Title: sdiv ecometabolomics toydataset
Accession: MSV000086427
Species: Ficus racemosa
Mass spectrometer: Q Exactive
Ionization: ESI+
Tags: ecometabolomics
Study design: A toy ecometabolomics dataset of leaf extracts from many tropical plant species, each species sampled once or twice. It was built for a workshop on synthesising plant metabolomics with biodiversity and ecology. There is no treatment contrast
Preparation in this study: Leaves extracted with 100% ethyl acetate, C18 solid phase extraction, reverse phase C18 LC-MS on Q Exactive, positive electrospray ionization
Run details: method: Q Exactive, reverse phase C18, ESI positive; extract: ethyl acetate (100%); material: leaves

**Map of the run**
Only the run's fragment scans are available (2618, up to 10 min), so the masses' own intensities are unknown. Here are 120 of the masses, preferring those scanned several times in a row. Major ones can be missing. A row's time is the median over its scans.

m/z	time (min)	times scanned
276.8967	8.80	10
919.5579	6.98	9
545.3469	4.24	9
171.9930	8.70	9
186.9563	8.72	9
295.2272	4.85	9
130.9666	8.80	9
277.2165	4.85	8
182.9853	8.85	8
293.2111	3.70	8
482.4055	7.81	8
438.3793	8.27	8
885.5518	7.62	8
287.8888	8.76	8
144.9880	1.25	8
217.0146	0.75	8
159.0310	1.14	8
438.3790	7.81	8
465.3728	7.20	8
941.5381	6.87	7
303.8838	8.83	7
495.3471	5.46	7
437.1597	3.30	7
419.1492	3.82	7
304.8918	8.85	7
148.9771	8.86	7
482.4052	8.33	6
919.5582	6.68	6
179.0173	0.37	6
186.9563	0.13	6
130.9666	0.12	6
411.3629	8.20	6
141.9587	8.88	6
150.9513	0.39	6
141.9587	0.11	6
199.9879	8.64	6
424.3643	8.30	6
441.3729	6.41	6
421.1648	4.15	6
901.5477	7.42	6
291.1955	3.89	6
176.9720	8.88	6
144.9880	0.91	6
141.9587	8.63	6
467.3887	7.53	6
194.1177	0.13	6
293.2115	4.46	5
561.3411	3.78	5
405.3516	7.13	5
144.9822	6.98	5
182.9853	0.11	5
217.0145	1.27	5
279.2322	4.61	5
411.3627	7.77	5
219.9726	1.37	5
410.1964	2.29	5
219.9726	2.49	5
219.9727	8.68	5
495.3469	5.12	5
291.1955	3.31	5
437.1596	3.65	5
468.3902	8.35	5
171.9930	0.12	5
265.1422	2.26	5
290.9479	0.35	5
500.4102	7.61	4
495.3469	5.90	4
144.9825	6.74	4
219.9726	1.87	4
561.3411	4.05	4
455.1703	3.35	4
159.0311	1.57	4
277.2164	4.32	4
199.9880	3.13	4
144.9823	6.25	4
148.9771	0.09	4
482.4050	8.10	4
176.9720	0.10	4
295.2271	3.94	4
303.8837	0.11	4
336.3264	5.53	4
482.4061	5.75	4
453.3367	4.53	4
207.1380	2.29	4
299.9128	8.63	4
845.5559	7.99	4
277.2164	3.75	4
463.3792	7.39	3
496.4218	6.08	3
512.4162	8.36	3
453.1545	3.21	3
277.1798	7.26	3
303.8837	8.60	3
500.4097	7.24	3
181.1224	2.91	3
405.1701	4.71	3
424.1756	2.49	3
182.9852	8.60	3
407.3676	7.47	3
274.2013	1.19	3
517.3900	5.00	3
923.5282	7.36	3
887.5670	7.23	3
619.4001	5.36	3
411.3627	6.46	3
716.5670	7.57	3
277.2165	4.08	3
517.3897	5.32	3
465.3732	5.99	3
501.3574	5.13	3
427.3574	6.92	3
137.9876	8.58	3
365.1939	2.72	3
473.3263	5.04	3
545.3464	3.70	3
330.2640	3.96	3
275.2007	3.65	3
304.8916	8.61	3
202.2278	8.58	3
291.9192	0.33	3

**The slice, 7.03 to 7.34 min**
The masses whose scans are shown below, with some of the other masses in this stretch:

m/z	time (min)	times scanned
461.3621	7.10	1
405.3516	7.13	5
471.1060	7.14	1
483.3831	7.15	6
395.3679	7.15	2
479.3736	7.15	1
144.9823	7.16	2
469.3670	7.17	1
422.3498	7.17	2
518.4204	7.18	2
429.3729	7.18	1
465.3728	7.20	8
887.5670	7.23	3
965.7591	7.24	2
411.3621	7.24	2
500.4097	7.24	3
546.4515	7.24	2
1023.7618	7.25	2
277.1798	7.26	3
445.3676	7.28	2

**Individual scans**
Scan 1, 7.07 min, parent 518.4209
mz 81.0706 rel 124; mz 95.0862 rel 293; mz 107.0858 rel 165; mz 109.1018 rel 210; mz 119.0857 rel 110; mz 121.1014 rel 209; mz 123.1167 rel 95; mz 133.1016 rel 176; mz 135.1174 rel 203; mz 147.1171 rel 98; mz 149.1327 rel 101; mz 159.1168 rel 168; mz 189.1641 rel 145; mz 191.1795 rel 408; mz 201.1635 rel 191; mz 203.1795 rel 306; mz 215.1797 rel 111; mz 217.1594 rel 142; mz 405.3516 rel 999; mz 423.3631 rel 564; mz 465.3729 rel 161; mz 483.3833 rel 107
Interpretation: Likely formula C32H52O4 ([M+NH4]+, ion C32H56NO4+). (p = 0.95).
Fragment ions: 81.0706 C6H9+ | 95.0862 C7H11+ | 107.0858 C8H11+ | 109.1018 C8H13+ | 119.0857 C9H11+ | 123.1167 C9H15+ | 135.1174 C10H15+ | 147.1171 C11H15+ | 149.1327 C11H17+ | 159.1168 C12H15+ | 189.1641 C14H21+ | 191.1795 C14H23+ | 203.1795 C15H23+ | 215.1797 C16H23+ | 217.1594 C15H21O+ | 423.3631 C30H47O+

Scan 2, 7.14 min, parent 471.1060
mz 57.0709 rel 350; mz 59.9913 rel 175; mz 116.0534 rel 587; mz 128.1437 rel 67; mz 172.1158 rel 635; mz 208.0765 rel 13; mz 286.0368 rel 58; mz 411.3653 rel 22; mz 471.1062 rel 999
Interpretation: Reads as aluminium adduct ion (AlC17H25O12Na+). (p = 0.61)

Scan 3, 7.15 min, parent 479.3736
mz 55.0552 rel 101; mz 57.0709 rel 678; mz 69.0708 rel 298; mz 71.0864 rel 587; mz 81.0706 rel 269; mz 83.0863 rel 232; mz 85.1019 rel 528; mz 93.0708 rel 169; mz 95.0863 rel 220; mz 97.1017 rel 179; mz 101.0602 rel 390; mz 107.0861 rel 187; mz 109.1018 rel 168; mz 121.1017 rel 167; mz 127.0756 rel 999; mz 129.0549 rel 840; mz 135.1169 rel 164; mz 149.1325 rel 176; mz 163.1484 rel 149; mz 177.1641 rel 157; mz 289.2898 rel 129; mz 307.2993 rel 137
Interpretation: Ion formula probably C29H51O5+. This ion alone may not settle the call. (p = 0.77).
Fragment ions: 55.0552 C4H7+ | 57.0709 C4H9+ | 69.0708 C5H9+ | 71.0864 C5H11+ | 81.0706 C6H9+ | 83.0863 C6H11+ | 85.1019 C6H13+ | 93.0708 C7H9+ | 95.0863 C7H11+ | 97.1017 C7H13+ | 101.0602 C5H9O2+ | 107.0861 C8H11+ | 109.1018 C8H13+ | 127.0756 C7H11O2+ | 129.0549 C6H9O3+ | 135.1169 C10H15+ | 149.1325 C11H17+ | 163.1484 C12H19+ | 177.1641 C13H21+ | 289.2898 C21H37+

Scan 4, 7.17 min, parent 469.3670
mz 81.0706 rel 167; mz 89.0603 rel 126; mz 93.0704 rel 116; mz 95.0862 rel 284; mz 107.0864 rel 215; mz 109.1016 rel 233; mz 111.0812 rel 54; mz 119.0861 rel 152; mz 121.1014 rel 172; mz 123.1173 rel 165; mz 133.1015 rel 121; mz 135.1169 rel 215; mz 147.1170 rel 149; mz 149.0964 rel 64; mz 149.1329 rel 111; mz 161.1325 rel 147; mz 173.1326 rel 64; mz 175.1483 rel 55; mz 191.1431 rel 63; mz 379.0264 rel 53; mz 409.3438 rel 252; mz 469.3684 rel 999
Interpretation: Likely formula C31H48O3 ([M+H]+, ion C31H49O3+). (p = 0.83).
Fragment ions: 81.0706 C6H9+ | 93.0704 C7H9+ | 95.0862 C7H11+ | 107.0864 C8H11+ | 109.1016 C8H13+ | 111.0812 C7H11O+ | 119.0861 C9H11+ | 123.1173 C9H15+ | 135.1169 C10H15+ | 147.1170 C11H15+ | 149.0964 C10H13O+ | 149.1329 C11H17+ | 161.1325 C12H17+ | 173.1326 C13H17+ | 175.1483 C13H19+ | 191.1431 C13H19O+ | 469.3684 precursor

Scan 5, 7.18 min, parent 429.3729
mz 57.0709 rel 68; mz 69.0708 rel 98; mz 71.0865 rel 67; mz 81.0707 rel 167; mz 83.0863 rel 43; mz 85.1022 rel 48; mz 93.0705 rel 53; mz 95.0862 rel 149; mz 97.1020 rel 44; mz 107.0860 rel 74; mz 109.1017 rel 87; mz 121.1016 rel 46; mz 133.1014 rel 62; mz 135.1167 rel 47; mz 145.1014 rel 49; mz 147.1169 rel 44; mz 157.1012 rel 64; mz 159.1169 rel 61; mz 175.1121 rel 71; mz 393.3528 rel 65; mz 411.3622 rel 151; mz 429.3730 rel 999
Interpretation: [M+H]+ of C29H48O2; a weak lead is CCC(CCC(C)C1CCC2C3C(=O)C=C4CC(O)CCC4(C)C3CCC12C)C(C)C or something close to it. (p = 0.51). Class: Steroids and steroid derivatives.
Ranked candidates for C29H48O2 [M+H]+: 0.46 CCC(CCC(C)C1CCC2C3C(=O)C=C4CC(O)CCC4(C)C3CCC12C)C(C)C | 0.08 Stigmastane-3,6-dione, CCC(CCC(C)C1CCC2C3CC(=O)C4CC(=O)CCC4(C)C3CCC12C)C(C)C | 0.04 CCC(CCC(C)C1CCC2C3C(C=O)=C4CC(O)CCC4(C)C3CCC12C)C(C)C | 0.03 CCC(CCC(C)C1CCC2C3C(=O)C(=O)C4CCCCC4(C)C3CCC12C)C(C)C | 0.39 something else
Fragment ions: 57.0709 C4H9+ | 69.0708 C5H9+ | 71.0865 C5H11+ | 81.0707 C6H9+ | 83.0863 C6H11+ | 85.1022 C6H13+ | 93.0705 C7H9+ | 95.0862 C7H11+ | 97.1020 C7H13+ | 107.0860 C8H11+ | 109.1017 C8H13+ | 135.1167 C10H15+ | 145.1014 C11H13+ | 147.1169 C11H15+ | 157.1012 C12H13+ | 159.1169 C12H15+ | 175.1121 C12H15O+ | 393.3528 C29H45+ | 429.3730 precursor

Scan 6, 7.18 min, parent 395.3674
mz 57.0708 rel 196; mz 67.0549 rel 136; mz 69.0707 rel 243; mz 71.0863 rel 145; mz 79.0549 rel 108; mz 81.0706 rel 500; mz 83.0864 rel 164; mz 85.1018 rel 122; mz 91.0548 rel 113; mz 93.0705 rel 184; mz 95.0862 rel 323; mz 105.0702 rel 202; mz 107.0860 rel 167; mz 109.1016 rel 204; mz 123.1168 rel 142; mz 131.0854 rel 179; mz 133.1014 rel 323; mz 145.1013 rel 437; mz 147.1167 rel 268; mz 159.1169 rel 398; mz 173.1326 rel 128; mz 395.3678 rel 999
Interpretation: Likely formula C29H50O2 ([M+H-2H2O]+, ion C29H47+). (p = 0.86). Class: Steroids and steroid derivatives.
Fragment ions: 57.0708 C4H9+ | 67.0549 C5H7+ | 69.0707 C5H9+ | 71.0863 C5H11+ | 79.0549 C6H7+ | 81.0706 C6H9+ | 83.0864 C6H11+ | 85.1018 C6H13+ | 91.0548 C7H7+ | 93.0705 C7H9+ | 95.0862 C7H11+ | 105.0702 C8H9+ | 107.0860 C8H11+ | 109.1016 C8H13+ | 123.1168 C9H15+ | 131.0854 C10H11+ | 145.1013 C11H13+ | 147.1167 C11H15+ | 159.1169 C12H15+ | 173.1326 C13H17+ | 395.3678 precursor

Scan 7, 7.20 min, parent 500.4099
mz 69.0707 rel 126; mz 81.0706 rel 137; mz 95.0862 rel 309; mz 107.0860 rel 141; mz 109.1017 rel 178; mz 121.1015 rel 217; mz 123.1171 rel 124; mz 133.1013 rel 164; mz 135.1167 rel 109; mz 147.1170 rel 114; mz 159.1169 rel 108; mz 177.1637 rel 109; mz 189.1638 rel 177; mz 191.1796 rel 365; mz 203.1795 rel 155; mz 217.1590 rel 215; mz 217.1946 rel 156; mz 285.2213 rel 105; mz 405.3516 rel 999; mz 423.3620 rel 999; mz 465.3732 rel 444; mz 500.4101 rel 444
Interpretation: Likely formula C32H50O3 ([M+NH4]+, ion C32H54NO3+). (p = 0.92). Class: Prenol lipids.
Fragment ions: 69.0707 C5H9+ | 81.0706 C6H9+ | 95.0862 C7H11+ | 107.0860 C8H11+ | 109.1017 C8H13+ | 123.1171 C9H15+ | 135.1167 C10H15+ | 147.1170 C11H15+ | 159.1169 C12H15+ | 177.1637 C13H21+ | 189.1638 C14H21+ | 191.1796 C14H23+ | 203.1795 C15H23+ | 217.1590 C15H21O+ | 465.3732 C32H49O2+ | 500.4101 precursor

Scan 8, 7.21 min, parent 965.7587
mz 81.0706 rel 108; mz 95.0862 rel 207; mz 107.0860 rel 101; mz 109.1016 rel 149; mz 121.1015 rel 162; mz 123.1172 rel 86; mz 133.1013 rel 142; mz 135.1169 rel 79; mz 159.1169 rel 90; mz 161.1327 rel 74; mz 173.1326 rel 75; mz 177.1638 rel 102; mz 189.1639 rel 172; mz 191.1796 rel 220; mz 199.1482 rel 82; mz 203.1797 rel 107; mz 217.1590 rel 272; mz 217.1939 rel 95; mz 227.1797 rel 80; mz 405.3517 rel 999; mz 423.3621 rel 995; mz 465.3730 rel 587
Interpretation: Appears at about the same time as scan 7, and the two masses fit one molecule, C32H50O3, as [M+NH4]+ there and [2M+H]+ here. Going by this scan only: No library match. No confident formula. By mass alone: 161.1327 C12H17+, 135.1169 C10H15+, 123.1172 C9H15+, 109.1016 C8H13+, 107.0860 C8H11+, 95.0862 C7H11+, 81.0706 C6H9+.

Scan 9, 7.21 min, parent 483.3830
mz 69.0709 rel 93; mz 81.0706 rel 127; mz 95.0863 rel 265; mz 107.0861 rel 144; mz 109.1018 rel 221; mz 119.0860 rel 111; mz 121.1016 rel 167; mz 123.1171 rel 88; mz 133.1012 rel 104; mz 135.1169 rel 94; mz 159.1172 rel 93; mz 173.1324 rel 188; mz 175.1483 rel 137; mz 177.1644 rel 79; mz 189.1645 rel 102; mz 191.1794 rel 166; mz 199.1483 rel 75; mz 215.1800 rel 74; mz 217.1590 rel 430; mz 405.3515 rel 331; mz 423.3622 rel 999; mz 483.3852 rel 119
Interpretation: Likely formula C32H50O3 ([M+H]+, ion C32H51O3+). (p = 0.76). Class: Prenol lipids.
Fragment ions: 69.0709 C5H9+ | 81.0706 C6H9+ | 95.0863 C7H11+ | 107.0861 C8H11+ | 109.1018 C8H13+ | 119.0860 C9H11+ | 123.1171 C9H15+ | 135.1169 C10H15+ | 159.1172 C12H15+ | 173.1324 C13H17+ | 175.1483 C13H19+ | 177.1644 C13H21+ | 189.1645 C14H21+ | 191.1794 C14H23+ | 199.1483 C15H19+ | 215.1800 C16H23+ | 217.1590 C15H21O+ | 483.3852 precursor

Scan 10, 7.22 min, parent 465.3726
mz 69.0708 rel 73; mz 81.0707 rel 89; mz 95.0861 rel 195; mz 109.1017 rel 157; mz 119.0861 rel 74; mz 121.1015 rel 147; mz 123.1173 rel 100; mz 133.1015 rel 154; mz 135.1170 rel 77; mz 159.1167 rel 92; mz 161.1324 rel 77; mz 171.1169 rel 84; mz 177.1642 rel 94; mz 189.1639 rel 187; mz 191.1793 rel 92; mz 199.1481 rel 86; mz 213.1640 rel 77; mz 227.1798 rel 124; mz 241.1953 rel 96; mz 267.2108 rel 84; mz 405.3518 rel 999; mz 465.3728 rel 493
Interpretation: Elutes with scan 1, and together they fit one molecule, C32H52O4, as [M+NH4]+ there and [M+H-2H2O]+ here. That would make the ion C32H49O2+.

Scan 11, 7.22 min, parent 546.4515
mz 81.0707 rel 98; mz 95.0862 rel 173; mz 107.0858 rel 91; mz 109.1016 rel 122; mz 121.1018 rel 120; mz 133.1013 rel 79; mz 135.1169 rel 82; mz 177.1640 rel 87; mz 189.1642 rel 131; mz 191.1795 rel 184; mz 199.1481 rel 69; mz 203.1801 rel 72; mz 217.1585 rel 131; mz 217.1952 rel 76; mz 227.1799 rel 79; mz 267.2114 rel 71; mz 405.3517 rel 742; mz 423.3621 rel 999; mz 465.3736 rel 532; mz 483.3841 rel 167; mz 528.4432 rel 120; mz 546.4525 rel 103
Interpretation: Likely formula C34H56O4 ([M+NH4]+, ion C34H60NO4+).

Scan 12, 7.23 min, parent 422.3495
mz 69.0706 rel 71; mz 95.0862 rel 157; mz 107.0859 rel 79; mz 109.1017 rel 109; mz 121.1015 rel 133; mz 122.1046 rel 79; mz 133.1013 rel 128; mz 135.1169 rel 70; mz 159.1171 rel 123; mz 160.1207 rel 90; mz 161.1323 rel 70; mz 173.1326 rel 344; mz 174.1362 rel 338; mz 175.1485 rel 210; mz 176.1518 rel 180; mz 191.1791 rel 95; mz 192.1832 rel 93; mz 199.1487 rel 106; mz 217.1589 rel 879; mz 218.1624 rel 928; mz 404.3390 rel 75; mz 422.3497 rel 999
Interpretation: Ion formula probably C30H45O+. The selected precursor is its M+1 isotope peak. (p = 0.84)

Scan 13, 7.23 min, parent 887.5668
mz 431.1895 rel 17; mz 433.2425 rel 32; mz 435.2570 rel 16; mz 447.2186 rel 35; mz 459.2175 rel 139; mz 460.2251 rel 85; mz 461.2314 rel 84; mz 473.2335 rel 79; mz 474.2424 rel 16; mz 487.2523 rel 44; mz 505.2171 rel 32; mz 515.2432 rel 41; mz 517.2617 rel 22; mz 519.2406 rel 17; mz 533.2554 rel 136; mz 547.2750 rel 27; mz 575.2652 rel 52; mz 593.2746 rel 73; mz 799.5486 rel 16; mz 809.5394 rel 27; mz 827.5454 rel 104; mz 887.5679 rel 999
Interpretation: Ion formula probably C55H75N4O6+. (p = 0.58). Class: Tetrapyrroles and derivatives.
Fragment ions: 431.1895 C28H23N4O+ | 433.2425 C31H31NO+• | 435.2570 C29H31N4+ | 460.2251 C27H30N3O4+ | 461.2314 C27H31N3O4+• | 473.2335 C30H33O5+ | 487.2523 C32H31N4O+ | 515.2432 C30H33N3O5+• | 519.2406 C32H31N4O3+ | 533.2554 C33H33N4O3+ | 547.2750 C36H37NO4+• | 809.5394 C53H69N4O3+ | 887.5679 precursor

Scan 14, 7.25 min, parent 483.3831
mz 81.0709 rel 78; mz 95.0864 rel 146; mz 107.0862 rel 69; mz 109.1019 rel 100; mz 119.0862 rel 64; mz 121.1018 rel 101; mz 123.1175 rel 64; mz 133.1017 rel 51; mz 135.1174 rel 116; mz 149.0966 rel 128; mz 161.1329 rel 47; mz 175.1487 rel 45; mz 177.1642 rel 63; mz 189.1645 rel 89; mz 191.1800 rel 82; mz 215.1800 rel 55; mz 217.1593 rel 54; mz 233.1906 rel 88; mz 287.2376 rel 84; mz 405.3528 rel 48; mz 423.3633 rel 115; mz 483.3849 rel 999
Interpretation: Composition C32H51O3+; not identified further. (p = 0.96). Class: Prenol lipids. A better scan would help confirm this.
Fragment ions: 81.0709 C6H9+ | 95.0864 C7H11+ | 107.0862 C8H11+ | 109.1019 C8H13+ | 119.0862 C9H11+ | 123.1175 C9H15+ | 135.1174 C10H15+ | 149.0966 C10H13O+ | 161.1329 C12H17+ | 175.1487 C13H19+ | 177.1642 C13H21+ | 189.1645 C14H21+ | 191.1800 C14H23+ | 215.1800 C16H23+ | 217.1593 C15H21O+ | 233.1906 C16H25O+ | 287.2376 C20H31O+ | 405.3528 C30H45+ | 423.3633 C30H47O+ | 483.3849 precursor

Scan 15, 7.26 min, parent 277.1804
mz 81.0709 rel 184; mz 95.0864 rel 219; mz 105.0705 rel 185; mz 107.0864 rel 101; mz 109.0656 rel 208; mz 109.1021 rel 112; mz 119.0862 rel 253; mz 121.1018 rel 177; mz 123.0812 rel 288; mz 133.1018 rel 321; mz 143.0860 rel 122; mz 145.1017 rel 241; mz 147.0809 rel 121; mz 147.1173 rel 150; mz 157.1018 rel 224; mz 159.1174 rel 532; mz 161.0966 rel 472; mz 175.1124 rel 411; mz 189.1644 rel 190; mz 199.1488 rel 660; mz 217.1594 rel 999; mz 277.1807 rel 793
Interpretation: Composition C17H25O3+; not identified further. (p = 1.00).
Fragment ions: 81.0709 C6H9+ | 95.0864 C7H11+ | 105.0705 C8H9+ | 107.0864 C8H11+ | 109.0656 C7H9O+ | 109.1021 C8H13+ | 119.0862 C9H11+ | 123.0812 C8H11O+ | 143.0860 C11H11+ | 145.1017 C11H13+ | 147.0809 C10H11O+ | 147.1173 C11H15+ | 157.1018 C12H13+ | 159.1174 C12H15+ | 161.0966 C11H13O+ | 175.1124 C12H15O+ | 189.1644 C14H21+ | 199.1488 C15H19+ | 217.1594 C15H21O+ | 277.1807 precursor

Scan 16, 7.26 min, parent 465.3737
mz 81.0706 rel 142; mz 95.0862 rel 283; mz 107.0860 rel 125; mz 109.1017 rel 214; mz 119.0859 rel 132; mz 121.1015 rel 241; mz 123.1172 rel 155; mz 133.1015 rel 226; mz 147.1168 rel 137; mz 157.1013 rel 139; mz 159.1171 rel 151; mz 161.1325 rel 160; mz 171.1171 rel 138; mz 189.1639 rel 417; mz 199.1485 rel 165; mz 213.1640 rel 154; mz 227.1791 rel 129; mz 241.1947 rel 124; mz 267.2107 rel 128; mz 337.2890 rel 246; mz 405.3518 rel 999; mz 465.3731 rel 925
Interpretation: Appears at about the same time as scan 1, and together they fit one molecule, C32H52O4, as [M+NH4]+ there and [M+H-2H2O]+ here. The ion is then C32H49O2+.
Fragment ions: 81.0706 C6H9+ | 95.0862 C7H11+ | 107.0860 C8H11+ | 109.1017 C8H13+ | 119.0859 C9H11+ | 123.1172 C9H15+ | 147.1168 C11H15+ | 157.1013 C12H13+ | 159.1171 C12H15+ | 161.1325 C12H17+ | 171.1171 C13H15+ | 189.1639 C14H21+ | 199.1485 C15H19+ | 213.1640 C16H21+ | 465.3731 precursor

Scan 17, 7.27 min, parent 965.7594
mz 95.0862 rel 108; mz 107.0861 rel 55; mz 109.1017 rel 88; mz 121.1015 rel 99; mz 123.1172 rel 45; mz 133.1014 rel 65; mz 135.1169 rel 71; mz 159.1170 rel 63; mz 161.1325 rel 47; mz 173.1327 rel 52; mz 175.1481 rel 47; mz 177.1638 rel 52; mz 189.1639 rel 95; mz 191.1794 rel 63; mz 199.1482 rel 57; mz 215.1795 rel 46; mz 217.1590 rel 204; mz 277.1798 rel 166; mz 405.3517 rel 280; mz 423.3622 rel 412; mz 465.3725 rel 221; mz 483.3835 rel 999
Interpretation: Comes out with scan 7, and the two masses fit one molecule, C32H50O3, as [M+NH4]+ there and [2M+H]+ here. From this scan alone: The ion at 483.3835 would be the monomer if this is a proton-bound dimer. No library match. No confident formula. By mass alone: 173.1327 C13H17+, 159.1170 C12H15+, 135.1169 C10H15+, 109.1017 C8H13+, 107.0861 C8H11+, 95.0862 C7H11+.

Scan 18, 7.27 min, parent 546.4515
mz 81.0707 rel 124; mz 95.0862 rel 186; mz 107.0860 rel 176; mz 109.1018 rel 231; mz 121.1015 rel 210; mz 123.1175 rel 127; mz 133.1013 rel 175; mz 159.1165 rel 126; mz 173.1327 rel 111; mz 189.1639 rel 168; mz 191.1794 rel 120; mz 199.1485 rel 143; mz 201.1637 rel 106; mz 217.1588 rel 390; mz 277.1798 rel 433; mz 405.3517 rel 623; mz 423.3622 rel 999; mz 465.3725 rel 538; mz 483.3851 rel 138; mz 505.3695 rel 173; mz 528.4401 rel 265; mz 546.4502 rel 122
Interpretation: Likely formula C34H56O4 ([M+NH4]+, ion C34H60NO4+).

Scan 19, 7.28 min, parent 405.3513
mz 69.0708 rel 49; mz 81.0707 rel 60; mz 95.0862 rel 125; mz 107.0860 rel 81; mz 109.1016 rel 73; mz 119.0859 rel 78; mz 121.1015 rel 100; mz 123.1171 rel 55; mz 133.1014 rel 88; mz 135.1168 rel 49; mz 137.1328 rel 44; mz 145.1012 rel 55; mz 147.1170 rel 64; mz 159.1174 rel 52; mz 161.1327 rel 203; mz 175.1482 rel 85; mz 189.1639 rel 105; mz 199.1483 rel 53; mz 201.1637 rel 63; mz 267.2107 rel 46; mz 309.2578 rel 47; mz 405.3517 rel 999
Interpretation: Ion formula probably C30H45+. (p = 0.69).
Fragment ions: 69.0708 C5H9+ | 81.0707 C6H9+ | 95.0862 C7H11+ | 107.0860 C8H11+ | 109.1016 C8H13+ | 119.0859 C9H11+ | 123.1171 C9H15+ | 135.1168 C10H15+ | 137.1328 C10H17+ | 145.1012 C11H13+ | 147.1170 C11H15+ | 159.1174 C12H15+ | 161.1327 C12H17+ | 175.1482 C13H19+ | 189.1639 C14H21+ | 199.1483 C15H19+ | 201.1637 C15H21+ | 405.3517 precursor

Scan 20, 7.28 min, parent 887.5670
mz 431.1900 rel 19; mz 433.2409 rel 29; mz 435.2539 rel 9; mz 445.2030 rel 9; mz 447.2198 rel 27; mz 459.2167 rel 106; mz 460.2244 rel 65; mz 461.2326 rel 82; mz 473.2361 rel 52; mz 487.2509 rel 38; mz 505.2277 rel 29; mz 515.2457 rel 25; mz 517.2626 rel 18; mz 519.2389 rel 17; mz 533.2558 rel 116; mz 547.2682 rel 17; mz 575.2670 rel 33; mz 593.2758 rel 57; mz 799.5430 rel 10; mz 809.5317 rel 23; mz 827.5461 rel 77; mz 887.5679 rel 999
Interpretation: Ion formula probably C55H75N4O6+. (p = 0.58). Class: Tetrapyrroles and derivatives.
Fragment ions: 433.2409 C29H29N4+ | 435.2539 C28H35O4+ | 459.2167 C27H29N3O4+• | 460.2244 C27H30N3O4+ | 461.2326 C27H31N3O4+• | 473.2361 C31H29N4O+ | 505.2277 C33H31NO4+• | 519.2389 C29H33N3O6+• | 533.2558 C33H33N4O3+ | 547.2682 C31H37N3O6+• | 575.2670 C35H35N4O4+ | 809.5317 C54H69N2O4+ | 887.5679 precursor

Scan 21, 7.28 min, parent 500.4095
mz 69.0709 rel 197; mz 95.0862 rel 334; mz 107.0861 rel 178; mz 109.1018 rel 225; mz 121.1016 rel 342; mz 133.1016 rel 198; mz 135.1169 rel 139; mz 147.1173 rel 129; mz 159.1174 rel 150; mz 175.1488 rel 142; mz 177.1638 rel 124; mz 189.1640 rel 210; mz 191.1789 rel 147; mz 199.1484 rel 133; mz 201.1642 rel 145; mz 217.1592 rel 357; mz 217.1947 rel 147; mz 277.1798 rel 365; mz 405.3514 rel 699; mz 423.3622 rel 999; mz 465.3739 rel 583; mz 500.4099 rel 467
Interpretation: Likely formula C32H50O3 ([M+NH4]+, ion C32H54NO3+). (p = 0.92). Class: Prenol lipids.
Fragment ions: 69.0709 C5H9+ | 95.0862 C7H11+ | 107.0861 C8H11+ | 109.1018 C8H13+ | 135.1169 C10H15+ | 147.1173 C11H15+ | 159.1174 C12H15+ | 175.1488 C13H19+ | 177.1638 C13H21+ | 189.1640 C14H21+ | 199.1484 C15H19+ | 201.1642 C15H21+ | 217.1592 C15H21O+ | 465.3739 C32H49O2+ | 500.4099 precursor

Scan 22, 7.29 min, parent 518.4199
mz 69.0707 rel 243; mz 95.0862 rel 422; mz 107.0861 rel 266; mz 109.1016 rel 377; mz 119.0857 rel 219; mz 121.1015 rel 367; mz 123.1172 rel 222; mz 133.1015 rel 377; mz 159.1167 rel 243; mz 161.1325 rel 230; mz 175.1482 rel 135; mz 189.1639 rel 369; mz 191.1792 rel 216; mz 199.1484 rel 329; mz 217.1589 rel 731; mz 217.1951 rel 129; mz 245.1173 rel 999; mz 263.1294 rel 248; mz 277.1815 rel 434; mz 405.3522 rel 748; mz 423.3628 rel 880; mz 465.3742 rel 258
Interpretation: Likely formula C32H52O4 ([M+NH4]+, ion C32H56NO4+). (p = 0.95).
Fragment ions: 69.0707 C5H9+ | 95.0862 C7H11+ | 107.0861 C8H11+ | 109.1016 C8H13+ | 119.0857 C9H11+ | 123.1172 C9H15+ | 159.1167 C12H15+ | 161.1325 C12H17+ | 175.1482 C13H19+ | 189.1639 C14H21+ | 199.1484 C15H19+ | 217.1589 C15H21O+ | 217.1951 C16H25+ | 245.1173 C15H17O3+ | 263.1294 C15H19O4+ | 277.1815 C17H25O3+ | 405.3522 C30H45+ | 423.3628 C30H47O+ | 465.3742 C32H49O2+

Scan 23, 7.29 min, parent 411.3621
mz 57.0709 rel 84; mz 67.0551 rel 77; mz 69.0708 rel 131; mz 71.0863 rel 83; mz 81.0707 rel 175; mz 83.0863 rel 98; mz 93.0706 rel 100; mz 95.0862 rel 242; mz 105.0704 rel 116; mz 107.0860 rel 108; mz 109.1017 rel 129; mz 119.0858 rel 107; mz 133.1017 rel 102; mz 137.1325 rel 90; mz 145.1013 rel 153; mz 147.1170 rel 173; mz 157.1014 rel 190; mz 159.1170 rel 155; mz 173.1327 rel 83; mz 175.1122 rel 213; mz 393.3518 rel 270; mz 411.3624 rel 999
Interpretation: Appears at about the same time as scan 5, and the two masses fit one molecule, C29H48O2, as [M+H]+ there and [M+H-H2O]+ here. So this ion is probably C29H47O+.
Fragment ions: 57.0709 C4H9+ | 67.0551 C5H7+ | 69.0708 C5H9+ | 71.0863 C5H11+ | 81.0707 C6H9+ | 83.0863 C6H11+ | 93.0706 C7H9+ | 95.0862 C7H11+ | 105.0704 C8H9+ | 107.0860 C8H11+ | 109.1017 C8H13+ | 119.0858 C9H11+ | 137.1325 C10H17+ | 145.1013 C11H13+ | 147.1170 C11H15+ | 157.1014 C12H13+ | 159.1170 C12H15+ | 173.1327 C13H17+ | 175.1122 C12H15O+ | 411.3624 precursor

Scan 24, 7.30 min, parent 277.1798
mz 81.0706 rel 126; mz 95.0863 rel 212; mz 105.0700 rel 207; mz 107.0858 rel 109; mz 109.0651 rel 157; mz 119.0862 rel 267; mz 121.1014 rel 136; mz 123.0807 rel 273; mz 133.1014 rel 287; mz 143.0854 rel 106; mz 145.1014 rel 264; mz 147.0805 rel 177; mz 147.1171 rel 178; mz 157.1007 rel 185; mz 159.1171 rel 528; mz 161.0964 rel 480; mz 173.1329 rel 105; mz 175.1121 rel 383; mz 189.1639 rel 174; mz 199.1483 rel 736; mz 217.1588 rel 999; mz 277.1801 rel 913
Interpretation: Composition C17H25O3+; not identified further. (p = 1.00).
Fragment ions: 81.0706 C6H9+ | 95.0863 C7H11+ | 105.0700 C8H9+ | 107.0858 C8H11+ | 109.0651 C7H9O+ | 119.0862 C9H11+ | 123.0807 C8H11O+ | 143.0854 C11H11+ | 145.1014 C11H13+ | 147.0805 C10H11O+ | 147.1171 C11H15+ | 159.1171 C12H15+ | 161.0964 C11H13O+ | 173.1329 C13H17+ | 175.1121 C12H15O+ | 189.1639 C14H21+ | 199.1483 C15H19+ | 217.1588 C15H21O+ | 277.1801 precursor

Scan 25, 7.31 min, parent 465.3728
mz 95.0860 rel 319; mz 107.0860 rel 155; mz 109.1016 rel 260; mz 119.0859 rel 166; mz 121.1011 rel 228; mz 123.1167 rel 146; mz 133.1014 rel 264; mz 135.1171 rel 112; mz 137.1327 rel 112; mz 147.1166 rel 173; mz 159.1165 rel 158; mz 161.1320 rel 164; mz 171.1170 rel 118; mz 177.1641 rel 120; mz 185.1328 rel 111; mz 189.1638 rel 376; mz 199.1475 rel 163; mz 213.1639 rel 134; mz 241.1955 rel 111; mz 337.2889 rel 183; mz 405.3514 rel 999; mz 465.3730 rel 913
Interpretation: This mass peaks at the same time as that of scan 1, and the two masses fit one molecule, C32H52O4, as [M+NH4]+ there and [M+H-2H2O]+ here. That would make the ion C32H49O2+.
Fragment ions: 95.0860 C7H11+ | 107.0860 C8H11+ | 109.1016 C8H13+ | 119.0859 C9H11+ | 123.1167 C9H15+ | 135.1171 C10H15+ | 137.1327 C10H17+ | 147.1166 C11H15+ | 171.1170 C13H15+ | 177.1641 C13H21+ | 185.1328 C14H17+ | 189.1638 C14H21+ | 213.1639 C16H21+ | 241.1955 C18H25+ | 465.3730 precursor

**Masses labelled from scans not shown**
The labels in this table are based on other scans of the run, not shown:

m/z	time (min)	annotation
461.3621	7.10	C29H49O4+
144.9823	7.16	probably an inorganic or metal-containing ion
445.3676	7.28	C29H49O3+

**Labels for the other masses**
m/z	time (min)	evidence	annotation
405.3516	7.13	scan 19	tentatively C30H45+
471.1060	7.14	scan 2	probably an aluminium adduct ion
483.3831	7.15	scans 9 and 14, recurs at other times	probably C32H50O3 [M+H]+ (perhaps background, or a peak's tail)
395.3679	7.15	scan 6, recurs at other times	probably C29H50O2 [M+H-2H2O]+ (perhaps background, or a peak's tail)
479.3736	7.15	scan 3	tentatively C29H51O5+
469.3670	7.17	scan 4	probably C31H48O3 [M+H]+
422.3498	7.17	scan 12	perhaps an isotope peak of C30H45O+
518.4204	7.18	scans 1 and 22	probably C32H52O4 [M+NH4]+
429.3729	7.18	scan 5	tentatively CCC(CCC(C)C1CCC2C3C(=O)C=C4CC(O)CCC4(C)C3CCC12C)C(C)C or an isomer, C29H48O2 [M+H]+
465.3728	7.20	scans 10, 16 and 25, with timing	probably [M+H-2H2O]+ of the molecule that gives 518.4204 (C32H52O4)
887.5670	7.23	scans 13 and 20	tentatively C55H75N4O6+
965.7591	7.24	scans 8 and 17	not assigned
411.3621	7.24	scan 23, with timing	probably [M+H-H2O]+ of the molecule that gives 429.3729 (C29H48O2)
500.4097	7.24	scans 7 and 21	probably C32H50O3 [M+NH4]+
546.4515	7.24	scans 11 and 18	probably C34H56O4 [M+NH4]+
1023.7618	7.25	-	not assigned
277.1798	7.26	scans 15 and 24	C17H25O3+

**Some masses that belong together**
- At 7.18 min, 2 masses probably come from one molecule, C32H52O4: 518.4204 [M+NH4]+ and 465.3728 [M+H-2H2O]+.
- At 7.18 min, 2 masses probably come from one molecule, tentatively CCC(CCC(C)C1CCC2C3C(=O)C=C4CC(O)CCC4(C)C3CCC12C)C(C)C or an isomer (C29H48O2): 429.3729 [M+H]+ and 411.3621 [M+H-H2O]+.